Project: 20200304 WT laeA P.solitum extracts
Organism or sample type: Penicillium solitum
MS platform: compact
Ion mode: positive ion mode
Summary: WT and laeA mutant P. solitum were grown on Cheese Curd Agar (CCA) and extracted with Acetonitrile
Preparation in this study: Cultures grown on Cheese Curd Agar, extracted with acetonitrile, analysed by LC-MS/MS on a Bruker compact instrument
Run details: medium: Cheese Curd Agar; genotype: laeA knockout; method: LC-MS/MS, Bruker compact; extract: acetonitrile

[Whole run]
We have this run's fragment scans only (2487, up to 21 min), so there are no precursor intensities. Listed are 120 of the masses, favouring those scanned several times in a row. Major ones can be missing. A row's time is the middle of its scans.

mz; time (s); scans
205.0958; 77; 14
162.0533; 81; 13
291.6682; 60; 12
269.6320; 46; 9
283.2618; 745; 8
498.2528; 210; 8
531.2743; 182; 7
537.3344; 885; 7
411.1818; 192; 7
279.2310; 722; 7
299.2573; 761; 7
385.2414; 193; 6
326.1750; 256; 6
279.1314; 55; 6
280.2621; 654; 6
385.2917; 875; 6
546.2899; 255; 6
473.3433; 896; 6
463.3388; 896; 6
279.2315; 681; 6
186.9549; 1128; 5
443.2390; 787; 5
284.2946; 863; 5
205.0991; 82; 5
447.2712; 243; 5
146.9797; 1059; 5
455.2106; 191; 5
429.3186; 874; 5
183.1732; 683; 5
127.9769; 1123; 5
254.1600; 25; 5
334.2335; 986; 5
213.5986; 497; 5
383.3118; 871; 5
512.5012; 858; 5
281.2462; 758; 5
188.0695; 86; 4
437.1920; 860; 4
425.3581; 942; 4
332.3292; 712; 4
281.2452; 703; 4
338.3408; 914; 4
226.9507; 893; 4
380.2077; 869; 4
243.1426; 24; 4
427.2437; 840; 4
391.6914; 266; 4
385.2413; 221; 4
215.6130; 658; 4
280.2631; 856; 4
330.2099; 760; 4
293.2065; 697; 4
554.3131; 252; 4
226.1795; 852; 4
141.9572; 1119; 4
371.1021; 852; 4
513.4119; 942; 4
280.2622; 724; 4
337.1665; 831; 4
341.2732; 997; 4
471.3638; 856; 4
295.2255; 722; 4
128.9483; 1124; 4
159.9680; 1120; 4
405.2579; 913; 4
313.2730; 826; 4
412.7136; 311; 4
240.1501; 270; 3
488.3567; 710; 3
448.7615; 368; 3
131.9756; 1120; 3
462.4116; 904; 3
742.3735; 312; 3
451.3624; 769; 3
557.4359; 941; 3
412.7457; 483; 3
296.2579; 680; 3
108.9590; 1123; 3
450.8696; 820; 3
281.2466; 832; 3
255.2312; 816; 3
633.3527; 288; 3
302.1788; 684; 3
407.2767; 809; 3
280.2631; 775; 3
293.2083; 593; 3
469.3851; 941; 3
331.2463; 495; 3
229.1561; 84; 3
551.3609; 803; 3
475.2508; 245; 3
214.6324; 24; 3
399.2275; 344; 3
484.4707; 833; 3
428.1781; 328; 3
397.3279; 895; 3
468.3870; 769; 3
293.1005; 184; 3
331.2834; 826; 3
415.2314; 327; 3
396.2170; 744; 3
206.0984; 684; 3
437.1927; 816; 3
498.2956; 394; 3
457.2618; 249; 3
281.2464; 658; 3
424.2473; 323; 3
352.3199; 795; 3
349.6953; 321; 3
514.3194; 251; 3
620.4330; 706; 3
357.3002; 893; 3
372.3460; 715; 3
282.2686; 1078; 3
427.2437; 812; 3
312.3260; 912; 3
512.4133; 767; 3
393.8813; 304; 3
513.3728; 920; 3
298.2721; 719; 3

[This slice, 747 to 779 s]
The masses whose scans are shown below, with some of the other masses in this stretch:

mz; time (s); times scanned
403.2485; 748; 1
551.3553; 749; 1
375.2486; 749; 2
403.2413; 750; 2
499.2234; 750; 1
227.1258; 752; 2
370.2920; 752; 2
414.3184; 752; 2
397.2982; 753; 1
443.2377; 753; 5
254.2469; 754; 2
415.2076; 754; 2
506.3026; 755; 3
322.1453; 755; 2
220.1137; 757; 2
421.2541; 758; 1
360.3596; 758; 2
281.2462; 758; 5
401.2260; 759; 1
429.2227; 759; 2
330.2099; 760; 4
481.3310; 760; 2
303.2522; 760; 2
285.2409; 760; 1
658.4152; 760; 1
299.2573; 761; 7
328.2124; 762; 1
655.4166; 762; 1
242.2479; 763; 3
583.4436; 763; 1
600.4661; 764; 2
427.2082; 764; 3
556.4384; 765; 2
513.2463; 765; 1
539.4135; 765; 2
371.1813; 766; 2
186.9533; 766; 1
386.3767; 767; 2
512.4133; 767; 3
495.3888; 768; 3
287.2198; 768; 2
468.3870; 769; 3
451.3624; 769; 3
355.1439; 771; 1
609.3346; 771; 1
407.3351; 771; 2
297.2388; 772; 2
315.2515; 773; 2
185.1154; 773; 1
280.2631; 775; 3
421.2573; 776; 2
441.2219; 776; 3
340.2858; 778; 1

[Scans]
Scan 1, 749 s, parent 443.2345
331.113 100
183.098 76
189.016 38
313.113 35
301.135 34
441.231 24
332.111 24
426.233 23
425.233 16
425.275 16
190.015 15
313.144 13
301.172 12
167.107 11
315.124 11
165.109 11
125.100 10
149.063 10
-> Likely CC(C=CC=C(C)c1cc(C(C)(C)C)cc(C(C)(C)C)c1OCC(F)F)=CC(=O)O (C25H34F2O3, [M+Na]+). This scan alone may not settle the call. Confidence 0.78.
Fragment ions: 301.135 C17H20F2NaO+ (C8H14O2 lost); 331.113 C17H18F2NaO3+ (C8H16 lost)
Possible structures for C25H34F2O3 [M+Na]+ (probability): CC(C=CC=C(C)c1cc(C(C)(C)C)cc(C(C)(C)C)c1OCC(F)F)=CC(=O)O 0.78; not listed 0.22

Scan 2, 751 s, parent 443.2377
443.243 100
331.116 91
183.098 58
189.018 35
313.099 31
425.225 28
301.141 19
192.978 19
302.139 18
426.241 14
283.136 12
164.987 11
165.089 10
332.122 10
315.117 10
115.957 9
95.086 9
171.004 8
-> Tentative composition C25H34F2NaO3+.

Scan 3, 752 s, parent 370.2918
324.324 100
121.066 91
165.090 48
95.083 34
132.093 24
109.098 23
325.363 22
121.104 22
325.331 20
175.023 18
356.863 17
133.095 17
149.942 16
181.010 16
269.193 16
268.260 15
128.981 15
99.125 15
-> Tentative composition C21H40NO4+. This scan alone may not settle the call. Much of the strong signal is not assigned to this ion.

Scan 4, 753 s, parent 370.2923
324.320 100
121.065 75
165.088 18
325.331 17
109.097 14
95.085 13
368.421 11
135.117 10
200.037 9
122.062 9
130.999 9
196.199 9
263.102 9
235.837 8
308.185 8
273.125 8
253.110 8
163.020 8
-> Tentative composition C21H40NO4+. This scan alone may not settle the call. Much of the strong signal is not assigned to this ion.

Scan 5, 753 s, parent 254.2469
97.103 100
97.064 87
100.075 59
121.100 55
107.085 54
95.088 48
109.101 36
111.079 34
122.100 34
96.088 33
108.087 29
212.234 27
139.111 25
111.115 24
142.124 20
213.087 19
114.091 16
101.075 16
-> Tentative composition C16H32NO+. Much of the strong signal is not assigned to this ion.

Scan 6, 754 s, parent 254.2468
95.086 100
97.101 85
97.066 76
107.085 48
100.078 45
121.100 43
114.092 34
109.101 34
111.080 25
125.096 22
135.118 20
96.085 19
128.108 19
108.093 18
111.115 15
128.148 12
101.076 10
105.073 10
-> The ion is C16H32NO+. Confidence 1.00.
Fragment ions: 95.086 C7H11+ (C9H21NO lost); 97.066 C6H9O+ (C10H23N lost); 97.101 C7H13+ (C9H19NO lost); 107.085 C8H11+; 109.101 C8H13+ (C8H19NO lost); 111.080 C7H11O+ (C9H21N lost); 111.115 C8H15+ (C8H17NO lost); 114.092 C6H12NO+ (C10H20 lost); 121.100 C9H13+; 125.096 C8H13O+ (C8H19N lost); 128.108 C7H14NO+ (C9H18 lost); 135.118 C10H15+

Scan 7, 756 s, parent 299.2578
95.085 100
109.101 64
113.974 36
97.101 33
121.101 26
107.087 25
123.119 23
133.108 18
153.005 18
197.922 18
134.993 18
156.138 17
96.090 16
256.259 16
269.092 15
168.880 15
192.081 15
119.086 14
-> Tentative composition C18H35O3+. Much of the strong signal is not assigned to this ion.

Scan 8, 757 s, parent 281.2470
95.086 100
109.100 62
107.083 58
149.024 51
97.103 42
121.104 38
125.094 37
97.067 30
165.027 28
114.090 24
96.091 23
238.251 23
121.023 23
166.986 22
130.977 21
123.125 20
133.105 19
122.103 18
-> Tentative composition C18H33O2+. Much of the strong signal is not assigned to this ion.

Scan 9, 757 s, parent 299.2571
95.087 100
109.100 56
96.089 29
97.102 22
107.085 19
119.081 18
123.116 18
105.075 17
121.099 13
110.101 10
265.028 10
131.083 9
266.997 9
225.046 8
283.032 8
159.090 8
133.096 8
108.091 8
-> Tentative composition C18H35O3+. Confidence 0.70.
Fragment ions: 95.087 C7H11+; 97.102 C7H13+; 107.085 C8H11+; 109.100 C8H13+ (C10H22O3 lost); 123.116 C9H15+ (C9H20O3 lost)

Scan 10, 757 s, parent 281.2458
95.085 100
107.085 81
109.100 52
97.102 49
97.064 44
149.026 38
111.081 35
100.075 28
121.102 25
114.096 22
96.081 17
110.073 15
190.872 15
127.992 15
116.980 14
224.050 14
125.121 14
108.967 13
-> Tentative composition C18H33O2+. Confidence 0.69.
Fragment ions: 95.085 C7H11+ (C11H22O2 lost); 97.064 C6H9O+ (C12H24O lost); 97.102 C7H13+ (C11H20O2 lost); 107.085 C8H11+ (C10H22O2 lost); 109.100 C8H13+ (C10H20O2 lost); 111.081 C7H11O+ (C11H22O lost); 121.102 C9H13+ (C9H20O2 lost)

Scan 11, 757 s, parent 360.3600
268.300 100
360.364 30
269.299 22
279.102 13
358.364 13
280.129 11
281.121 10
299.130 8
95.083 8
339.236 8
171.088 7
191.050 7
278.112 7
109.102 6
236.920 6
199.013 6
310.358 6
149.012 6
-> Tentatively Cetalkonium, CCCCCCCCCCCCCCCC[N+](C)(C)Cc1ccccc1 or a related isomer (C25H46N, [M]+). Confidence 0.58.
Fragment ions: 109.102 C8H13+; 268.300 C18H38N+ (C7H8 lost); 360.364 C25H46N+ (precursor)

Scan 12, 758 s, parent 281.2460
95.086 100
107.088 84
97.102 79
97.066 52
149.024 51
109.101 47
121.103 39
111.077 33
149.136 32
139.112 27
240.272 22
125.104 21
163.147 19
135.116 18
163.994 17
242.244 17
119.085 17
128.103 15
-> The ion is C18H33O2+. Confidence 0.91.
Fragment ions: 95.086 C7H11+ (C11H22O2 lost); 97.066 C6H9O+ (C12H24O lost); 97.102 C7H13+ (C11H20O2 lost); 109.101 C8H13+ (C10H20O2 lost); 119.085 C9H11+; 121.103 C9H13+ (C9H20O2 lost); 135.116 C10H15+ (C8H18O2 lost); 139.112 C9H15O+ (C9H18O lost); 163.147 C12H19+ (C6H14O2 lost)

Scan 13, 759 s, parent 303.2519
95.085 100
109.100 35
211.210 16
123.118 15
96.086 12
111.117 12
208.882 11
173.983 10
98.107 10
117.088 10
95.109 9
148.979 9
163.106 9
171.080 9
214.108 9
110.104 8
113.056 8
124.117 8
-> Ion C17H35O4+, likely [M+H]+ of C17H34O4; structure open. This scan alone may not settle the call. Confidence 0.73.
Fragment ions: 95.085 C7H11+; 109.100 C8H13+; 111.117 C8H15+ (C9H20O4 lost); 123.118 C9H15+

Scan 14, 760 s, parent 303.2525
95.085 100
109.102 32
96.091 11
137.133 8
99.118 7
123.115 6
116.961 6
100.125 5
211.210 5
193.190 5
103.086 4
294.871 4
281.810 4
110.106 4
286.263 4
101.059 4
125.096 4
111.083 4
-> Ion C17H35O4+, likely [M+H]+ of C17H34O4; structure open. Confidence 0.79.
Fragment ions: 95.085 C7H11+; 99.118 C7H15+; 109.102 C8H13+; 123.115 C9H15+; 137.133 C10H17+

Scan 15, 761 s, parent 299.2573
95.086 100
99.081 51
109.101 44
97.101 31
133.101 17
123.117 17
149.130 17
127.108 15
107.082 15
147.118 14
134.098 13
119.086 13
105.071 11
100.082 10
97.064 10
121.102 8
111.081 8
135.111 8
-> Ion C18H35O3+, likely [M+H]+ of C18H34O3; structure open. Confidence 1.00.
Fragment ions: 95.086 C7H11+; 97.064 C6H9O+; 97.101 C7H13+; 99.081 C6H11O+; 105.071 C8H9+; 109.101 C8H13+ (C10H22O3 lost); 111.081 C7H11O+ (C11H24O2 lost); 119.086 C9H11+; 121.102 C9H13+; 123.117 C9H15+ (C9H20O3 lost); 133.101 C10H13+; 147.118 C11H15+
Possible structures for C18H34O3 [M+H]+ (probability): FA 18:1+1O, CCCCCCCCC1OC1CCCCCCCC(=O)O 0.16; 13-oxo-octadecanoic acid, CCCCCC(=O)CCCCCCCCCCCC(=O)O 0.04; not listed 0.80

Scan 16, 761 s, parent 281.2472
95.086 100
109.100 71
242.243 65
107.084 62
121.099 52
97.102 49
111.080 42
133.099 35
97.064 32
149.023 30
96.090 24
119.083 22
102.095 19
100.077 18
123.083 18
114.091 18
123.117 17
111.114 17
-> The ion is C18H33O2+. Much of the strong signal is not assigned to this ion.

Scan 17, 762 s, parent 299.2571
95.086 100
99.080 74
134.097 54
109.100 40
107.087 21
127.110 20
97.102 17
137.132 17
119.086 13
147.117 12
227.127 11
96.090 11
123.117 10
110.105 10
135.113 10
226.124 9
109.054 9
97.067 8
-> Tentative composition C18H35O3+. Confidence 0.87.
Fragment ions: 95.086 C7H11+; 97.102 C7H13+; 99.080 C6H11O+; 107.087 C8H11+; 109.100 C8H13+ (C10H22O3 lost); 119.086 C9H11+; 123.117 C9H15+ (C9H20O3 lost); 127.110 C8H15O+ (C10H20O2 lost); 137.132 C10H17+ (C8H18O3 lost); 147.117 C11H15+

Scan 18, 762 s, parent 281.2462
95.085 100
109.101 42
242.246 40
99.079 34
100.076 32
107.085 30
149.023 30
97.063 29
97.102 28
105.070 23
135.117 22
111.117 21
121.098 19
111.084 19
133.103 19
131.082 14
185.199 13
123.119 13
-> Tentative composition C18H33O2+. Confidence 0.83.
Fragment ions: 95.085 C7H11+ (C11H22O2 lost); 97.063 C6H9O+ (C12H24O lost); 97.102 C7H13+ (C11H20O2 lost); 99.079 C6H11O+ (C12H22O lost); 105.070 C8H9+; 107.085 C8H11+ (C10H22O2 lost); 109.101 C8H13+ (C10H20O2 lost); 111.117 C8H15+ (C10H18O2 lost); 133.103 C10H13+; 135.117 C10H15+ (C8H18O2 lost)

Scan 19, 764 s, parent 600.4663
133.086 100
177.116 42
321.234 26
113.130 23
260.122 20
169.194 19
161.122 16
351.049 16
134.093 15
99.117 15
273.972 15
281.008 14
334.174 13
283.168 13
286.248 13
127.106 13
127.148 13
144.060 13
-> Tentative composition C30H66NO10+.

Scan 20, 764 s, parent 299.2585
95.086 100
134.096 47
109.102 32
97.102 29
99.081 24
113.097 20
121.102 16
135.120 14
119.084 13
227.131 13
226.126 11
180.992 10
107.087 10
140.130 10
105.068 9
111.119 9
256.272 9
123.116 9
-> Tentative composition C18H35O3+. Confidence 0.69.
Fragment ions: 95.086 C7H11+; 97.102 C7H13+; 99.081 C6H11O+; 107.087 C8H11+; 109.102 C8H13+ (C10H22O3 lost); 111.119 C8H15+ (C10H20O3 lost); 113.097 C7H13O+ (C11H22O2 lost); 119.084 C9H11+; 121.102 C9H13+; 123.116 C9H15+ (C9H20O3 lost)

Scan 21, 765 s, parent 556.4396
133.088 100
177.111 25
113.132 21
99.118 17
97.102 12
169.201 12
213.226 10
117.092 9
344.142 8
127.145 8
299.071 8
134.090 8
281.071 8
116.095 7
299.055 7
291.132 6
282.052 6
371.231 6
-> Ion C28H62NO9+, likely [M+NH4]+ of C28H58O9; structure open. Confidence 0.90.
Fragment ions: 97.102 C7H13+; 99.118 C7H15+; 113.132 C8H17+; 117.092 C6H13O2+; 133.088 C6H13O3+; 177.111 C8H17O4+; 371.231 C16H35O9+ (C12H27N lost)
Possible structures for C28H58O9 [M+NH4]+ (probability): Octaethylene glycol monododecyl ether, CCCCCCCCCCCCOCCOCCOCCOCCOCCOCCOCCOCCO 0.49; not listed 0.51

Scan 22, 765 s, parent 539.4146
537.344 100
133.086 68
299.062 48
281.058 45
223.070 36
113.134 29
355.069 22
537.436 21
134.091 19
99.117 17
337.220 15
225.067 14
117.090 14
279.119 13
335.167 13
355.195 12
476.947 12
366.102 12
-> Tentative composition C28H59O9+. Much of the strong signal is not assigned to this ion.

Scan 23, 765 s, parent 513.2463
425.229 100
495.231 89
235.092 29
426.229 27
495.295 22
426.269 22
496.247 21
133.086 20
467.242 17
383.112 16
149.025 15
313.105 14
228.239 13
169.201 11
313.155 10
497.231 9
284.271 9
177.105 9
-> Tentative composition C27H38NaO8+. Confidence 0.60.
Fragment ions: 149.025 C8H5O3+; 235.092 C11H16NaO4+; 383.112 C19H20NaO7+ (C8H18O lost); 467.242 C26H36NaO6+ (CH2O2 lost); 495.231 C27H36NaO7+ (H2O lost)

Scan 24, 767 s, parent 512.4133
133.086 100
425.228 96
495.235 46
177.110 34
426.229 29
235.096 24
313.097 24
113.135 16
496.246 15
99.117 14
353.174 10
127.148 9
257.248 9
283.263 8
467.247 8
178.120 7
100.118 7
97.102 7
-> Tentative composition C26H58NO8+. Much of the strong signal is not assigned to this ion.

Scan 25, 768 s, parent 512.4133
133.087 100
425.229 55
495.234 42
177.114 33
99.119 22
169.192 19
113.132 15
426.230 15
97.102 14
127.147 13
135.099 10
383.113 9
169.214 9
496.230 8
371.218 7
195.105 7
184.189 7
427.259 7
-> Tentative composition C26H58NO8+. Confidence 0.58.
Fragment ions: 97.102 C7H13+; 99.119 C7H15+; 113.132 C8H17+; 127.147 C9H19+; 133.087 C6H13O3+

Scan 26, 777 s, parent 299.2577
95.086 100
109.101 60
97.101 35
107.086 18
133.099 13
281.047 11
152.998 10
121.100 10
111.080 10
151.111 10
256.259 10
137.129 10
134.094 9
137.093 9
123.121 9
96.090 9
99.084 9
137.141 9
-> The ion is C18H35O3+. Confidence 0.98.
Fragment ions: 95.086 C7H11+; 97.101 C7H13+; 107.086 C8H11+; 109.101 C8H13+ (C10H22O3 lost); 111.080 C7H11O+ (C11H24O2 lost); 121.100 C9H13+; 151.111 C10H15O+

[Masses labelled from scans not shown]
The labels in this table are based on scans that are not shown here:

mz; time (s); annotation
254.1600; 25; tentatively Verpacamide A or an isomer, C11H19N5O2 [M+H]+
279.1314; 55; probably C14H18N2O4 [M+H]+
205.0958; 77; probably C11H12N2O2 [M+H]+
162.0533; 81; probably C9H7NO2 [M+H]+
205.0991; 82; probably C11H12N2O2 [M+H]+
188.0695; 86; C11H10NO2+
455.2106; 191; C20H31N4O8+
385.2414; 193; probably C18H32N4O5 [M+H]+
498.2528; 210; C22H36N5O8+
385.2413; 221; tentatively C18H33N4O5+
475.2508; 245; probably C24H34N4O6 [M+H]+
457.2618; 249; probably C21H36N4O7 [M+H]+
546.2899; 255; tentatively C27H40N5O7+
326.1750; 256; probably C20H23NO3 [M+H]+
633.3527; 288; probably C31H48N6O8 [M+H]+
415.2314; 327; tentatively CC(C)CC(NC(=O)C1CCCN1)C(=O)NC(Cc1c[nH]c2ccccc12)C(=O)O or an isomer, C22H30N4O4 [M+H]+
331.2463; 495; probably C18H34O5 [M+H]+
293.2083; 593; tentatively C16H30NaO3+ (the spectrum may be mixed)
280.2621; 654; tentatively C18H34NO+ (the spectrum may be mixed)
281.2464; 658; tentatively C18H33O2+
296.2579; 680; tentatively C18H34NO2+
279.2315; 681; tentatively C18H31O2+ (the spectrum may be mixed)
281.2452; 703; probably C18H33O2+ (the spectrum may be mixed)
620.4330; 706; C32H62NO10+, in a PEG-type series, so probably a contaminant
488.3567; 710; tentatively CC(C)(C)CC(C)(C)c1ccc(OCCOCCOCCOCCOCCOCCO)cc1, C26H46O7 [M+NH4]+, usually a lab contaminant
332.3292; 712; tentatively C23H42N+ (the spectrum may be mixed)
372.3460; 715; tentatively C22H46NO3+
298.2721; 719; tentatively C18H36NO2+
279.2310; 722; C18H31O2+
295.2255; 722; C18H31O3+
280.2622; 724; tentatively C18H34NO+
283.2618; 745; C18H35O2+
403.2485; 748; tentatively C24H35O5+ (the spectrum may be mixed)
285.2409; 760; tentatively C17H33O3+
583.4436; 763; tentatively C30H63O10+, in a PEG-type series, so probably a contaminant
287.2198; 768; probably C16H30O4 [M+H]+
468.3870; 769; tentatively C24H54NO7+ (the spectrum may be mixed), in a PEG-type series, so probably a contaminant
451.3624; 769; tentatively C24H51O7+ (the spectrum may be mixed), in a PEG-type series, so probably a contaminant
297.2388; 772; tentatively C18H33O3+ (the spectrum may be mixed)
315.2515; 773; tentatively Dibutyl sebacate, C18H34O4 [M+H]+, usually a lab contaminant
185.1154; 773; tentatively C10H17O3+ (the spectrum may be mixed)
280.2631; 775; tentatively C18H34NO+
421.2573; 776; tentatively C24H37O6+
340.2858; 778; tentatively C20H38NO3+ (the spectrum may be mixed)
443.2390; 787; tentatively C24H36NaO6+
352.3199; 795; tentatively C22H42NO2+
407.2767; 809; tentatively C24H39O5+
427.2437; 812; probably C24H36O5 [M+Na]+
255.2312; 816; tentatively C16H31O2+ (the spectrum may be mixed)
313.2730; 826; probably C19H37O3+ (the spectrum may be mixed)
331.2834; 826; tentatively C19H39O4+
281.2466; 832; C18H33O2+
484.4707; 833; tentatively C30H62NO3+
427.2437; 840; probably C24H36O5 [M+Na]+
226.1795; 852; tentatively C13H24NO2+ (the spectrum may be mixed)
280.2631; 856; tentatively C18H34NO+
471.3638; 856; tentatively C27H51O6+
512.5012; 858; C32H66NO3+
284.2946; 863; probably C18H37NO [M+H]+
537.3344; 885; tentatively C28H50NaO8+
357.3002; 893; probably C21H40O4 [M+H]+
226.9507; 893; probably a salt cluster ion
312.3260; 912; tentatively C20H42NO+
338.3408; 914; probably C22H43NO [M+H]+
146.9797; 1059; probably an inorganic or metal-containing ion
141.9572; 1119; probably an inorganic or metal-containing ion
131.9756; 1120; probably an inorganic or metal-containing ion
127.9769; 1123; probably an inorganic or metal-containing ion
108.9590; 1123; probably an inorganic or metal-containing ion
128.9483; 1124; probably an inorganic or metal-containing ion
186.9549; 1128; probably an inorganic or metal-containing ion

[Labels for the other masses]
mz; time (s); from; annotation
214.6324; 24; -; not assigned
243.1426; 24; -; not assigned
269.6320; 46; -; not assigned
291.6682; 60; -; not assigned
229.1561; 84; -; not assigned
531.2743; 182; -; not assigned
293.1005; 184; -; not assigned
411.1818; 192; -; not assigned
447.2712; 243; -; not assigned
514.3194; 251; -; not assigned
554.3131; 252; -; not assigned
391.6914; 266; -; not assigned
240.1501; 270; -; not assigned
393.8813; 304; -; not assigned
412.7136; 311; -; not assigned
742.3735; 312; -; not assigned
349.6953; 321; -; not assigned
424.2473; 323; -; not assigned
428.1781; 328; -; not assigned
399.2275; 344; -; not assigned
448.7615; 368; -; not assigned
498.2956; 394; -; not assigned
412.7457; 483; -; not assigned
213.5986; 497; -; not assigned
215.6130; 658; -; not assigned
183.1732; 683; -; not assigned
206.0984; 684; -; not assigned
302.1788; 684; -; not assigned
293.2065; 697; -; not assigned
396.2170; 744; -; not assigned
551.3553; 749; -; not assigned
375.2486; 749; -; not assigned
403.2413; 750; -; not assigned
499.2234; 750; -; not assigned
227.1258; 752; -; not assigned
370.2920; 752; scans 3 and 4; tentatively C21H40NO4+ (the spectrum may be mixed)
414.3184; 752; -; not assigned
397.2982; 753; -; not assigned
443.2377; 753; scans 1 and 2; likely CC(C=CC=C(C)c1cc(C(C)(C)C)cc(C(C)(C)C)c1OCC(F)F)=CC(=O)O, C25H34F2O3 [M+Na]+
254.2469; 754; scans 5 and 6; tentatively C16H32NO+ (the spectrum may be mixed)
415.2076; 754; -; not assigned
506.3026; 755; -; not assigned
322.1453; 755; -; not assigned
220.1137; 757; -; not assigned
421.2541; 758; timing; probably [M+H]+ of the molecule that gives 443.2377 (C25H34F2O3)
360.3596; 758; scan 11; tentatively Cetalkonium or an isomer, C25H46N [M]+, usually a lab contaminant
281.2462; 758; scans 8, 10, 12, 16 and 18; tentatively C18H33O2+ (the spectrum may be mixed)
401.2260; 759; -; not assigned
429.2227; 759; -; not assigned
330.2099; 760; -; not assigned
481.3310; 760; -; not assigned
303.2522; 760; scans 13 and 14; probably C17H34O4 [M+H]+
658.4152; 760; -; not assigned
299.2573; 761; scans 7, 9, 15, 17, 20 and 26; probably C18H34O3 [M+H]+
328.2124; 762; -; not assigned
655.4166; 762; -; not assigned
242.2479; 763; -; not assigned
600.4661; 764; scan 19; tentatively C30H66NO10+, in a PEG-type series, so probably a contaminant
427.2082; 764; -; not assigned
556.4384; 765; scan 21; probably C28H58O9 [M+NH4]+, in a PEG-type series, so probably a contaminant
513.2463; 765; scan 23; tentatively C27H38NaO8+
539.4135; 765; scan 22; tentatively C28H59O9+ (the spectrum may be mixed), in a PEG-type series, so probably a contaminant
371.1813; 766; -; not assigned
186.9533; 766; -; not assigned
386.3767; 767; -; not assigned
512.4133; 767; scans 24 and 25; tentatively C26H58NO8+ (the spectrum may be mixed), in a PEG-type series, so probably a contaminant
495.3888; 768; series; likely an ethoxylated polymer, in a series 44.026 Da apart in neutral mass
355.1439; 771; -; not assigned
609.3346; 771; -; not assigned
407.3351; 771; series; likely an ethoxylated polymer, in a series 44.026 Da apart in neutral mass
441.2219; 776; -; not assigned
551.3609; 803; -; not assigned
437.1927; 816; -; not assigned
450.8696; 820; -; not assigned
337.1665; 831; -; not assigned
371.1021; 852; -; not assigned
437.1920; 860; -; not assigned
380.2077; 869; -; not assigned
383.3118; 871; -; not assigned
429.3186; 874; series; likely an ethoxylated polymer, in a series 44.026 Da apart in neutral mass
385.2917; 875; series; likely an ethoxylated polymer, in a series 44.026 Da apart in neutral mass
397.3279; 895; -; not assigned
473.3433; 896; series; likely an ethoxylated polymer, in a series 44.026 Da apart in neutral mass
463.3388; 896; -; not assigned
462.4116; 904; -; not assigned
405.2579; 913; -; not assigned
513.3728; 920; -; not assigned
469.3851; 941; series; likely an ethoxylated polymer, in a series 44.026 Da apart in neutral mass
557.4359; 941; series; likely an ethoxylated polymer, in a series 44.026 Da apart in neutral mass
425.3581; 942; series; likely an ethoxylated polymer, in a series 44.026 Da apart in neutral mass
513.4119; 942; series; likely an ethoxylated polymer, in a series 44.026 Da apart in neutral mass
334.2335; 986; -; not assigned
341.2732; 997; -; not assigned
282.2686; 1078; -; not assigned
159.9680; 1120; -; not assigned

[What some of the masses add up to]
- At 753 s, 2 masses probably come from one molecule, likely CC(C=CC=C(C)c1cc(C(C)(C)C)cc(C(C)(C)C)c1OCC(F)F)=CC(=O)O (C25H34F2O3): 443.2377 [M+Na]+ and 421.2541 [M+H]+.